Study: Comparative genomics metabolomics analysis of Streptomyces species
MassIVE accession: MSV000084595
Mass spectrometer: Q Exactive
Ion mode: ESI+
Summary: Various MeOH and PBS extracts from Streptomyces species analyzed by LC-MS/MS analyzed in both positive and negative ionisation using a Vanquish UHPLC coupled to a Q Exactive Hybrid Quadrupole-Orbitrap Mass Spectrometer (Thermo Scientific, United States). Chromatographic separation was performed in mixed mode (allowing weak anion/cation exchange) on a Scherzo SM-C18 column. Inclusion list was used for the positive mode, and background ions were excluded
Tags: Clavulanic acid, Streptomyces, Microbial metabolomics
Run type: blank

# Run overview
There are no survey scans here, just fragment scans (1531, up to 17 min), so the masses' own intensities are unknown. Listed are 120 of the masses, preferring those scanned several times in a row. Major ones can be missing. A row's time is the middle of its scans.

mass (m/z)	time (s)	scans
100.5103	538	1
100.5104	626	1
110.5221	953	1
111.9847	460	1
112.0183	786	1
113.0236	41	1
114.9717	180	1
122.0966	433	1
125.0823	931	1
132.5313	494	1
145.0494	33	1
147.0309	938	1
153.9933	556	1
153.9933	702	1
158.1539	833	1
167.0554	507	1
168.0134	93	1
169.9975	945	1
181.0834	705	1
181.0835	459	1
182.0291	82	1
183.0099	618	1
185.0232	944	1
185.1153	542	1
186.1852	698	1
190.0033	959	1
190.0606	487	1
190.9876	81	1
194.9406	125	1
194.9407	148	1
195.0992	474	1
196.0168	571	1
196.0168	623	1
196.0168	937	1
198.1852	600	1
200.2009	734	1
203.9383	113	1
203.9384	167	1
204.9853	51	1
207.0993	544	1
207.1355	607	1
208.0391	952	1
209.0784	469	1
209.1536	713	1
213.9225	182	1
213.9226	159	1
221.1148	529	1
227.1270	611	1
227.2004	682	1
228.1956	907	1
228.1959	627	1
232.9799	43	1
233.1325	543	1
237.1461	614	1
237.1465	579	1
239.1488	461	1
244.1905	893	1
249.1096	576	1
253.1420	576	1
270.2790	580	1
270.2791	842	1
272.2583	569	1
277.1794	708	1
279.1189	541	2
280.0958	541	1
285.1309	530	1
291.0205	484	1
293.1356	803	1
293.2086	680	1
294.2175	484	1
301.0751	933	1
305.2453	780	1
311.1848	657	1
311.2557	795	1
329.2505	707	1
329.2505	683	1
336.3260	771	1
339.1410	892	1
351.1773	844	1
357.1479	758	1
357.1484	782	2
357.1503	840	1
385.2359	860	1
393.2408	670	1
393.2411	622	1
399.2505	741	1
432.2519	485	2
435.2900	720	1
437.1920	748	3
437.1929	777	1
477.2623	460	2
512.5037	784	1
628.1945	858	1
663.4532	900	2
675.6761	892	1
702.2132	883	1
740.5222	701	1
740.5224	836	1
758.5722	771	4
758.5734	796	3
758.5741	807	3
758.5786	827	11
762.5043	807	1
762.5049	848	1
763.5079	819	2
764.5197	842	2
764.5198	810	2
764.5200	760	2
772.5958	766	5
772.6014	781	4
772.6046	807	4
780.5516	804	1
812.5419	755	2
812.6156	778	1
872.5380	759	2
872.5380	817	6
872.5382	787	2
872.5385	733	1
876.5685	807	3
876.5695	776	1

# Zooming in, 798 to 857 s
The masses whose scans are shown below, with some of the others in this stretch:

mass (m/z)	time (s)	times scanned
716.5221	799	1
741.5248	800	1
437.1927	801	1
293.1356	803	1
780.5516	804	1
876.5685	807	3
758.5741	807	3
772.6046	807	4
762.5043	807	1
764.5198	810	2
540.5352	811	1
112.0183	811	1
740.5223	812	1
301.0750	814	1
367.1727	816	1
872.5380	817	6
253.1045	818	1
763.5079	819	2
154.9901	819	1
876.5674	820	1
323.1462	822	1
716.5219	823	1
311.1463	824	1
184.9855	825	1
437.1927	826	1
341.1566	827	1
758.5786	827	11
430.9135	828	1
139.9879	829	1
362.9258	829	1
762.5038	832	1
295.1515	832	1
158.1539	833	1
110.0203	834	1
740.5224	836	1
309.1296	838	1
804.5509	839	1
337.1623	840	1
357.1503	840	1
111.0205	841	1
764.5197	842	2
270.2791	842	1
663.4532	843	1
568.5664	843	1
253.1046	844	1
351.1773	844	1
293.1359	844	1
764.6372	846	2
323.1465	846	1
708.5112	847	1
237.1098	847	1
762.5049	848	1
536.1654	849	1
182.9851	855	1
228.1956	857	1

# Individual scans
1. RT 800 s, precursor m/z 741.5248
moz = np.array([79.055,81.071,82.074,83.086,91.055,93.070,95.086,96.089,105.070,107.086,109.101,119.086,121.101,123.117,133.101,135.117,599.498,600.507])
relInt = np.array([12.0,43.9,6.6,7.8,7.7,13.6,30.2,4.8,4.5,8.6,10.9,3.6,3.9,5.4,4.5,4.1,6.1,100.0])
Ion formula C41H75NO8P+; adduct and structure open. The selected precursor is its M+1 isotope peak.

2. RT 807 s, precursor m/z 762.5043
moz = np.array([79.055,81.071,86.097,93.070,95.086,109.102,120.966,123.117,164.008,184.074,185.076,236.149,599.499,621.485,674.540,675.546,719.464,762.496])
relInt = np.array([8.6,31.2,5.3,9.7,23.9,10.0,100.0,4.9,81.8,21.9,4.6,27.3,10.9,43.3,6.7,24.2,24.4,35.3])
Ion formula C41H74NNaO8P+; adduct and structure open.

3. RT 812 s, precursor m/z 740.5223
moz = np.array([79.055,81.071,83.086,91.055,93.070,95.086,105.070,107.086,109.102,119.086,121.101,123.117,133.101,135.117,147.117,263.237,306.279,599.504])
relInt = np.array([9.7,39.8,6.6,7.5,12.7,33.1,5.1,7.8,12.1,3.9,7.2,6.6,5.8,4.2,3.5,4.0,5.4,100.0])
Lipid: PE 36:4 (C41H74NO8P, [M+H]+).
Annotated peaks:
79.055: C6H7+
81.071: C6H9+
83.086: C6H11+
91.055: C7H7+
93.070: C7H9+
95.086: C7H11+
105.070: C8H9+
107.086: C8H11+
109.102: C8H13+
121.101: C9H13+
123.117: C9H15+
133.101: C10H13+
135.117: C10H15+

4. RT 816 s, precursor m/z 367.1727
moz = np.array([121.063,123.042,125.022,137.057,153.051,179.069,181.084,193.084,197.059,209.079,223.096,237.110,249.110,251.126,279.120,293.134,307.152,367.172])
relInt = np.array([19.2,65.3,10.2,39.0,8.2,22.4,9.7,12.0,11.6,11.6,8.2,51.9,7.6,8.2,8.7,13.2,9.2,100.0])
Mass differences fit C2H4O2 to 307.152.

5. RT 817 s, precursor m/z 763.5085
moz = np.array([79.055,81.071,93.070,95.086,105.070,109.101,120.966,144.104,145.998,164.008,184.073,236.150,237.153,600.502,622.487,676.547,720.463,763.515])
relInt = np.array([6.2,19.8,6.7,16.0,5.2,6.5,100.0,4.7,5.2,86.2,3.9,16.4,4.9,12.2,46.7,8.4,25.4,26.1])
No annotation.

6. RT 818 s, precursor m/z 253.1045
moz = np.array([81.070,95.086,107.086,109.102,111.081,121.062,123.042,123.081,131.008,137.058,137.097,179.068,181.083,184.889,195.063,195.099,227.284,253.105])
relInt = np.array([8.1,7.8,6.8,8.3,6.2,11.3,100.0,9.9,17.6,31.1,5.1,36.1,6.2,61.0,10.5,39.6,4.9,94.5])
C11H18NaO5+; most likely C11H18O5 as [M+Na]+. No structure assigned.
Annotated peaks:
81.070: C6H9+
95.086: C7H11+
107.086: C8H11+
109.102: C8H13+
111.081: C7H11O+
121.062: C6H10NaO+
123.042: C5H8NaO2+
123.081: C8H11O+
137.058: C6H10NaO2+
137.097: C9H13O+
179.068: C8H12NaO3+ loss of C3H6O2
195.063: C8H12NaO4+ loss of C3H6O
195.099: C9H16NaO3+ loss of C2H2O2
253.105: C11H18NaO5+ precursor

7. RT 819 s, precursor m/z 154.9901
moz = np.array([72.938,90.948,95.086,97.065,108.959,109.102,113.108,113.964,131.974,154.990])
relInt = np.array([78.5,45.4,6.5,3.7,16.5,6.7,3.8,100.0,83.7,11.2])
Likely inorganic or metal-containing ion.

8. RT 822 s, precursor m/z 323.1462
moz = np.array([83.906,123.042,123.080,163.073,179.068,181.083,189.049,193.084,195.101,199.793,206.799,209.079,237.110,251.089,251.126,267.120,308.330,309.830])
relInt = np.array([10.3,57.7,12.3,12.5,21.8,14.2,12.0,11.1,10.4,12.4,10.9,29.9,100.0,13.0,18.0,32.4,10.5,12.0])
C15H24NaO6+; most likely C15H24O6 as [M+Na]+. No structure assigned. This scan alone may not settle the call.
Annotated peaks:
123.042: C5H8NaO2+
123.080: C8H11O+
163.073: C8H12NaO2+
179.068: C8H12NaO3+
193.084: C9H14NaO3+
195.101: C9H16NaO3+
209.079: C9H14NaO4+
237.110: C11H18NaO4+ loss of C4H6O2
251.089: C11H16NaO5+ loss of C4H8O
251.126: C12H20NaO4+ loss of C3H4O2

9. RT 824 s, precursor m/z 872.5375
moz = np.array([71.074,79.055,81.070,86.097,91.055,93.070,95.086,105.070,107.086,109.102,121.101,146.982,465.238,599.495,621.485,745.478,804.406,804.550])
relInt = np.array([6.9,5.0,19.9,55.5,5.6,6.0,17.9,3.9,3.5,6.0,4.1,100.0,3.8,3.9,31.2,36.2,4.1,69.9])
Not annotated.

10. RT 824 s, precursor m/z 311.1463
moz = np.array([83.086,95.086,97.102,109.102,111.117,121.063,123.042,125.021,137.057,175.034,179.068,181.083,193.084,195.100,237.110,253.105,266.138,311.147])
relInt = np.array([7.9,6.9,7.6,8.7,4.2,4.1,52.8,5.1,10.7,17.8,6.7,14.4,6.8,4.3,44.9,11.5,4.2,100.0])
C14H24NaO6+; most likely C14H24O6 as [M+Na]+. No structure assigned.
Annotated peaks:
83.086: C6H11+
95.086: C7H11+
97.102: C7H13+
109.102: C8H13+
111.117: C8H15+
121.063: C6H10NaO+
123.042: C5H8NaO2+
125.021: C4H6NaO3+
137.057: C6H10NaO2+
179.068: C8H12NaO3+
181.083: C8H14NaO3+
193.084: C9H14NaO3+
195.100: C9H16NaO3+
253.105: C11H18NaO5+ loss of C3H6O
311.147: C14H24NaO6+ precursor

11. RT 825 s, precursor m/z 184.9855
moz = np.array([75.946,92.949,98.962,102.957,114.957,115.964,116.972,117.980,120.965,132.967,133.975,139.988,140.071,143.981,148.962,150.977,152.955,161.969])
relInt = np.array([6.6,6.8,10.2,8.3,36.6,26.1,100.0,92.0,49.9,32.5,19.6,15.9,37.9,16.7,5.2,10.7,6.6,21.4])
Likely inorganic or metal-containing ion.

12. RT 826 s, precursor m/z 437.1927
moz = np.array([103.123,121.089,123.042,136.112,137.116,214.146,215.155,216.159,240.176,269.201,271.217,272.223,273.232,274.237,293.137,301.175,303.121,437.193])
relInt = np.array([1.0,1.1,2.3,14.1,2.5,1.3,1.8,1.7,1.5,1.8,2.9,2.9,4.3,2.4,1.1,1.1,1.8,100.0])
Unassigned.

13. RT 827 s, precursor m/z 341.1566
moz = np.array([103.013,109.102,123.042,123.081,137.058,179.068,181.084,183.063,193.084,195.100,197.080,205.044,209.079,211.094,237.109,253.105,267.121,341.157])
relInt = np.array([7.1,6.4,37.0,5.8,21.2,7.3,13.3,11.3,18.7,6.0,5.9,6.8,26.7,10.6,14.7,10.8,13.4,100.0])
C15H26NaO7+; most likely C15H26O7 as [M+Na]+. No structure assigned.
Annotated peaks:
109.102: C8H13+
123.042: C5H8NaO2+
123.081: C8H11O+
137.058: C6H10NaO2+
179.068: C8H12NaO3+
181.084: C8H14NaO3+
183.063: C7H12NaO4+
193.084: C9H14NaO3+
195.100: C9H16NaO3+
197.080: C8H14NaO4+
209.079: C9H14NaO4+
211.094: C9H16NaO4+
253.105: C11H18NaO5+ loss of C4H8O2
267.121: C12H20NaO5+ loss of C3H6O2
341.157: C15H26NaO7+ precursor

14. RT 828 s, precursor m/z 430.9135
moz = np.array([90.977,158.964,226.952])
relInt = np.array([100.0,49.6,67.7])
Likely salt cluster ion.

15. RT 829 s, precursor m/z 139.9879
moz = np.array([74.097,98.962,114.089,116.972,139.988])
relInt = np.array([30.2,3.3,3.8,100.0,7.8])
Likely inorganic or metal-containing ion. This scan alone may not settle the call.

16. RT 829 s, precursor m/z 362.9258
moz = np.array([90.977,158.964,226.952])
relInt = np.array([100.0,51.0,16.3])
Likely salt cluster ion.

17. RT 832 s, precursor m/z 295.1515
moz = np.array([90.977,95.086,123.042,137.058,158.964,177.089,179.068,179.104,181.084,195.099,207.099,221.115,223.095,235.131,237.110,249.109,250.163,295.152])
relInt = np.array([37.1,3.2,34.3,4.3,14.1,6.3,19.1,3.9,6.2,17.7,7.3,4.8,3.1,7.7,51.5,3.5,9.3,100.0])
Best ion formula, uncertain: C14H24NaO5+.
Annotated peaks:
95.086: C7H11+
123.042: C5H8NaO2+
137.058: C6H10NaO2+
177.089: C9H14NaO2+
179.068: C8H12NaO3+
179.104: C9H16NaO2+
181.084: C8H14NaO3+
195.099: C9H16NaO3+
207.099: C10H16NaO3+ loss of C4H8O2
223.095: C10H16NaO4+ loss of C4H8O
235.131: C12H20NaO3+ loss of C2H4O2
237.110: C11H18NaO4+ loss of C3H6O
295.152: C14H24NaO5+ precursor

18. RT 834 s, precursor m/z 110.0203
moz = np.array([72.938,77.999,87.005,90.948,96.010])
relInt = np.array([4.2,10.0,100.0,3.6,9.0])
Likely inorganic or metal-containing ion.

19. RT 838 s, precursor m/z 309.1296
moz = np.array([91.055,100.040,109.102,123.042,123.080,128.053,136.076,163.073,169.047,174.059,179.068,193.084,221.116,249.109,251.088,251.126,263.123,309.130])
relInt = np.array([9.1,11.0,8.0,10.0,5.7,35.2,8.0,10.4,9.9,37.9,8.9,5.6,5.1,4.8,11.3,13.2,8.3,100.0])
Mass differences fit C2H4O2 to 249.109, C6H10O4 to 163.073. Formula candidates: C12H25N2O3S2+ 0.19.

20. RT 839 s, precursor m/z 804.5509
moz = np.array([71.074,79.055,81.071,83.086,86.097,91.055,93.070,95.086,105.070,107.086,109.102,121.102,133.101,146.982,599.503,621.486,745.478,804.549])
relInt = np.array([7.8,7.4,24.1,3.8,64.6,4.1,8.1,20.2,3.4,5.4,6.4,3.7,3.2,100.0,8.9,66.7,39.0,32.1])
Tentatively the lipid PC 36:4 (C44H80NO8P, [M+Na]+).
Annotated peaks:
79.055: C6H7+
81.071: C6H9+
86.097: C5H12N+
91.055: C7H7+
93.070: C7H9+
95.086: C7H11+
107.086: C8H11+
109.102: C8H13+
146.982: C2H5NaO4P+
599.503: C37H68NaO4+
804.549: C44H80NNaO8P+ precursor

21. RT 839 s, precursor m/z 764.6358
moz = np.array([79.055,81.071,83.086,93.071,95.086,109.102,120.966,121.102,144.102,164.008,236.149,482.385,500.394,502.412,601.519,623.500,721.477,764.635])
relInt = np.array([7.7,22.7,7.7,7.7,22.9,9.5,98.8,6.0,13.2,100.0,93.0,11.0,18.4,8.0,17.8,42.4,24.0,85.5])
Unknown.

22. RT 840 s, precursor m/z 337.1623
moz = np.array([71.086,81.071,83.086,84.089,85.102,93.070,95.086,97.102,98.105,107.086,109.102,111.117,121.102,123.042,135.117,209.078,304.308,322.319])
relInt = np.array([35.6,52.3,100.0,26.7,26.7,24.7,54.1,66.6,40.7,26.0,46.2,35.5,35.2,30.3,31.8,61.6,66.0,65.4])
Best ion formula, uncertain: C16H26NaO6+. The call may need more than this one scan.
Annotated peaks:
71.086: C5H11+
81.071: C6H9+
83.086: C6H11+
85.102: C6H13+
93.070: C7H9+
95.086: C7H11+
97.102: C7H13+
107.086: C8H11+
109.102: C8H13+
111.117: C8H15+
121.102: C9H13+
123.042: C5H8NaO2+
135.117: C10H15+
209.078: C9H14NaO4+

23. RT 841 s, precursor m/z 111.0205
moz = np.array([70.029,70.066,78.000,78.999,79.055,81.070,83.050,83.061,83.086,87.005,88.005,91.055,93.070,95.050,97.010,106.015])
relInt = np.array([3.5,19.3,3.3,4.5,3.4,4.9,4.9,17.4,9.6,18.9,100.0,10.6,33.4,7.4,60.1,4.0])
No annotation.

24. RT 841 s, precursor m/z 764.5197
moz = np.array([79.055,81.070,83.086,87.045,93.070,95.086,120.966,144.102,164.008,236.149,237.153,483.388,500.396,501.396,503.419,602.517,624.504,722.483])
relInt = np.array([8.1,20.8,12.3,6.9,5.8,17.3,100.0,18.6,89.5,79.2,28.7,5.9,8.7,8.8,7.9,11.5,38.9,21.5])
Ion formula C41H76NNaO8P+; adduct and structure open. Likely class: Glycerophospholipids.
Annotated peaks:
79.055: C6H7+
81.070: C6H9+
83.086: C6H11+
87.045: C4H7O2+
93.070: C7H9+
95.086: C7H11+
144.102: C7H14NO2+
164.008: C2H8NNaO4P+
236.149: C10H22NO5+
501.396: C32H53O4+
602.517: C38H68NO4+

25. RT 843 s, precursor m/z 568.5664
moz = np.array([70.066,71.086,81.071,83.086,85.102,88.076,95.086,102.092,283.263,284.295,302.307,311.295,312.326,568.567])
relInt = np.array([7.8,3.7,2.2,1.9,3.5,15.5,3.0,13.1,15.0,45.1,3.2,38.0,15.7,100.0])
Ion formula C36H74NO3+; adduct and structure open.

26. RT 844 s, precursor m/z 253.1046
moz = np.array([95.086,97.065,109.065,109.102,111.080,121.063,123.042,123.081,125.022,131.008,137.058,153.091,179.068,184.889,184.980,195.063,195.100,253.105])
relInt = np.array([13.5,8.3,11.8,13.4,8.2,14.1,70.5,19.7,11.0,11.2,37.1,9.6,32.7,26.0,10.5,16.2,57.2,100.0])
C11H18NaO5+; most likely C11H18O5 as [M+Na]+. No structure assigned.
Annotated peaks:
95.086: C7H11+
97.065: C6H9O+
109.065: C7H9O+
109.102: C8H13+
111.080: C7H11O+
121.063: C6H10NaO+
123.042: C5H8NaO2+
123.081: C8H11O+
125.022: C4H6NaO3+
137.058: C6H10NaO2+
153.091: C9H13O2+
179.068: C8H12NaO3+ loss of C3H6O2
195.063: C8H12NaO4+ loss of C3H6O
195.100: C9H16NaO3+ loss of C2H2O2
253.105: C11H18NaO5+ precursor

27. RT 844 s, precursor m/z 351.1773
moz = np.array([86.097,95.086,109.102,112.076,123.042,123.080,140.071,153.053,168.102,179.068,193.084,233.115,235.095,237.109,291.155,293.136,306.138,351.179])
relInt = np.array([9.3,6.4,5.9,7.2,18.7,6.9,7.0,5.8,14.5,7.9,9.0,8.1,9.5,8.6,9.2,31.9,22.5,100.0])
Unassigned.

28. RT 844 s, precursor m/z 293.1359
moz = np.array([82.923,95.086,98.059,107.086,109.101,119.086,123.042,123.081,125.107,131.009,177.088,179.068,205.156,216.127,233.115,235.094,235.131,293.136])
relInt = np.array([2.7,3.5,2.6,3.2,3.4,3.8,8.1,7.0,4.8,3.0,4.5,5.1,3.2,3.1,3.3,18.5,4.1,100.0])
Best ion formula, uncertain: C14H22NaO5+. Another ion of the same compound would help confirm this.
Annotated peaks:
95.086: C7H11+
107.086: C8H11+
109.101: C8H13+
119.086: C9H11+
123.042: C5H8NaO2+
123.081: C8H11O+
205.156: C12H22NaO+ loss of C2O4
233.115: C12H18NaO3+ loss of C2H4O2
235.094: C11H16NaO4+ loss of C3H6O
235.131: C12H20NaO3+ loss of C2H2O2
293.136: C14H22NaO5+ precursor

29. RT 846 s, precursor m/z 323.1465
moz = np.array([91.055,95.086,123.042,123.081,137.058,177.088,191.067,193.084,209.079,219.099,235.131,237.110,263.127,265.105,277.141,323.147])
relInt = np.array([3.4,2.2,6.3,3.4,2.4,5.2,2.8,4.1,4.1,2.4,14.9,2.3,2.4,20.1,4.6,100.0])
C15H24NaO6+; most likely C15H24O6 as [M+Na]+. No structure assigned.
Annotated peaks:
91.055: C7H7+
95.086: C7H11+
123.042: C5H8NaO2+
123.081: C8H11O+
137.058: C6H10NaO2+
177.088: C9H14NaO2+
193.084: C9H14NaO3+
209.079: C9H14NaO4+
235.131: C12H20NaO3+ loss of C3H4O3
237.110: C11H18NaO4+ loss of C4H6O2
263.127: C13H20NaO4+ loss of C2H4O2
323.147: C15H24NaO6+ precursor

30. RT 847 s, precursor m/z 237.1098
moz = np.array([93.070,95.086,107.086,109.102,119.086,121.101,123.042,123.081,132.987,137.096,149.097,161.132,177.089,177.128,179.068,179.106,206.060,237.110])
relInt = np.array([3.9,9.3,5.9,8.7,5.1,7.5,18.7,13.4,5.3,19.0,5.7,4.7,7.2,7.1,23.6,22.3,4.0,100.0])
C11H18NaO4+; most likely C11H18O4 as [M+Na]+. No structure assigned.
Annotated peaks:
93.070: C7H9+
95.086: C7H11+
107.086: C8H11+
109.102: C8H13+
119.086: C9H11+
121.101: C9H13+
123.042: C5H8NaO2+
123.081: C8H11O+
137.096: C9H13O+
149.097: C10H13O+
177.089: C9H14NaO2+ loss of C2H4O2
179.068: C8H12NaO3+ loss of C3H6O
237.110: C11H18NaO4+ precursor

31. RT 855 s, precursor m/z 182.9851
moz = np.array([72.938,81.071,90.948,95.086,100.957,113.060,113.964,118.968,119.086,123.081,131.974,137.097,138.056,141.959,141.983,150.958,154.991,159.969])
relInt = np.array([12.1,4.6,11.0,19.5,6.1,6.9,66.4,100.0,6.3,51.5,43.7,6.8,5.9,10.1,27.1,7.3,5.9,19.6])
Likely inorganic or metal-containing ion.

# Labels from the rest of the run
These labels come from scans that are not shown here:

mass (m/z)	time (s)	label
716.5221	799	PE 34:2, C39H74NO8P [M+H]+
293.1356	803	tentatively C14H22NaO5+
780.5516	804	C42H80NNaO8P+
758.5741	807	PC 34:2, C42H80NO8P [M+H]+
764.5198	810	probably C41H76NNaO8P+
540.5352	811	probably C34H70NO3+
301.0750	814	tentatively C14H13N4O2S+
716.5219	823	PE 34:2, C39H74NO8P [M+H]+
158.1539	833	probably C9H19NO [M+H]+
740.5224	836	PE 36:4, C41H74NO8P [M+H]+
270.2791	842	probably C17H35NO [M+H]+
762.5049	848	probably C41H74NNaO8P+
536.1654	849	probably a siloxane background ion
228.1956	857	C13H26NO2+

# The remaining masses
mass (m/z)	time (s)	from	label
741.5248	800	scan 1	perhaps an isotope peak of C41H75NO8P+
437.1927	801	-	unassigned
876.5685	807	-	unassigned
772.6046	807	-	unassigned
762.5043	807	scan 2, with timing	probably [M+Na]+ of the molecule that gives 740.5223 (PE 36:4)
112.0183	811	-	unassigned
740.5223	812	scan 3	PE 36:4, C41H74NO8P [M+H]+
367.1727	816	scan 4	unassigned
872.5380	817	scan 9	unassigned
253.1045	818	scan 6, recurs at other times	probably C11H18O5 [M+Na]+ (perhaps background, or a peak's tail)
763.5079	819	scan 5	unassigned
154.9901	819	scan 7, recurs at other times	probably an inorganic or metal-containing ion (perhaps background, or a peak's tail)
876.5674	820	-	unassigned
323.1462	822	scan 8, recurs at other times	probably C15H24O6 [M+Na]+ (perhaps background, or a peak's tail)
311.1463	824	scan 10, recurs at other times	probably C14H24O6 [M+Na]+ (perhaps background, or a peak's tail)
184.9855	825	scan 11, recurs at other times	probably an inorganic or metal-containing ion (perhaps background, or a peak's tail)
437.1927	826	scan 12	unassigned
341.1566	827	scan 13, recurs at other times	probably C15H26O7 [M+Na]+ (perhaps background, or a peak's tail)
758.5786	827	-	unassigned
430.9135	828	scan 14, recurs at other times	probably a salt cluster ion (perhaps background, or a peak's tail)
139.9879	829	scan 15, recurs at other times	probably an inorganic or metal-containing ion (perhaps background, or a peak's tail)
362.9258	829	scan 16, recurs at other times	probably a salt cluster ion (perhaps background, or a peak's tail)
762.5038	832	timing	probably [M+Na]+ of the molecule that gives 740.5224 (PE 36:4)
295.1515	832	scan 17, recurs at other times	tentatively C14H24NaO5+ (perhaps background, or a peak's tail)
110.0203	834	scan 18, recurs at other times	probably an inorganic or metal-containing ion (perhaps background, or a peak's tail)
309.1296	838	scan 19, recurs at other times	unassigned (perhaps background, or a peak's tail)
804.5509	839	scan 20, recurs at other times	tentatively PC 36:4, C44H80NO8P [M+Na]+ (perhaps background, or a peak's tail)
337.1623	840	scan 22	tentatively C16H26NaO6+
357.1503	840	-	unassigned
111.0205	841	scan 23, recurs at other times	unassigned (perhaps background, or a peak's tail)
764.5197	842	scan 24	C41H76NNaO8P+
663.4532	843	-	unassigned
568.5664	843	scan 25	probably C36H74NO3+
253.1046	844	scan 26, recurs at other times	probably C11H18O5 [M+Na]+ (perhaps background, or a peak's tail)
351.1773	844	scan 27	unassigned
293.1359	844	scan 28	tentatively C14H22NaO5+
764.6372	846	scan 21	unassigned
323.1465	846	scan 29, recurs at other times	probably C15H24O6 [M+Na]+ (perhaps background, or a peak's tail)
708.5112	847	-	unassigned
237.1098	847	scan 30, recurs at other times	probably C11H18O4 [M+Na]+ (perhaps background, or a peak's tail)
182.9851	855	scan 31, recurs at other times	probably an inorganic or metal-containing ion (perhaps background, or a peak's tail)

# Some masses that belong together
- At 812 s, 2 masses probably come from one molecule, PE 36:4 (C41H74NO8P): 740.5223 [M+H]+ and 762.5043 [M+Na]+.
- At 836 s, 2 masses probably come from one molecule, PE 36:4 (C41H74NO8P): 740.5224 [M+H]+ and 762.5038 [M+Na]+.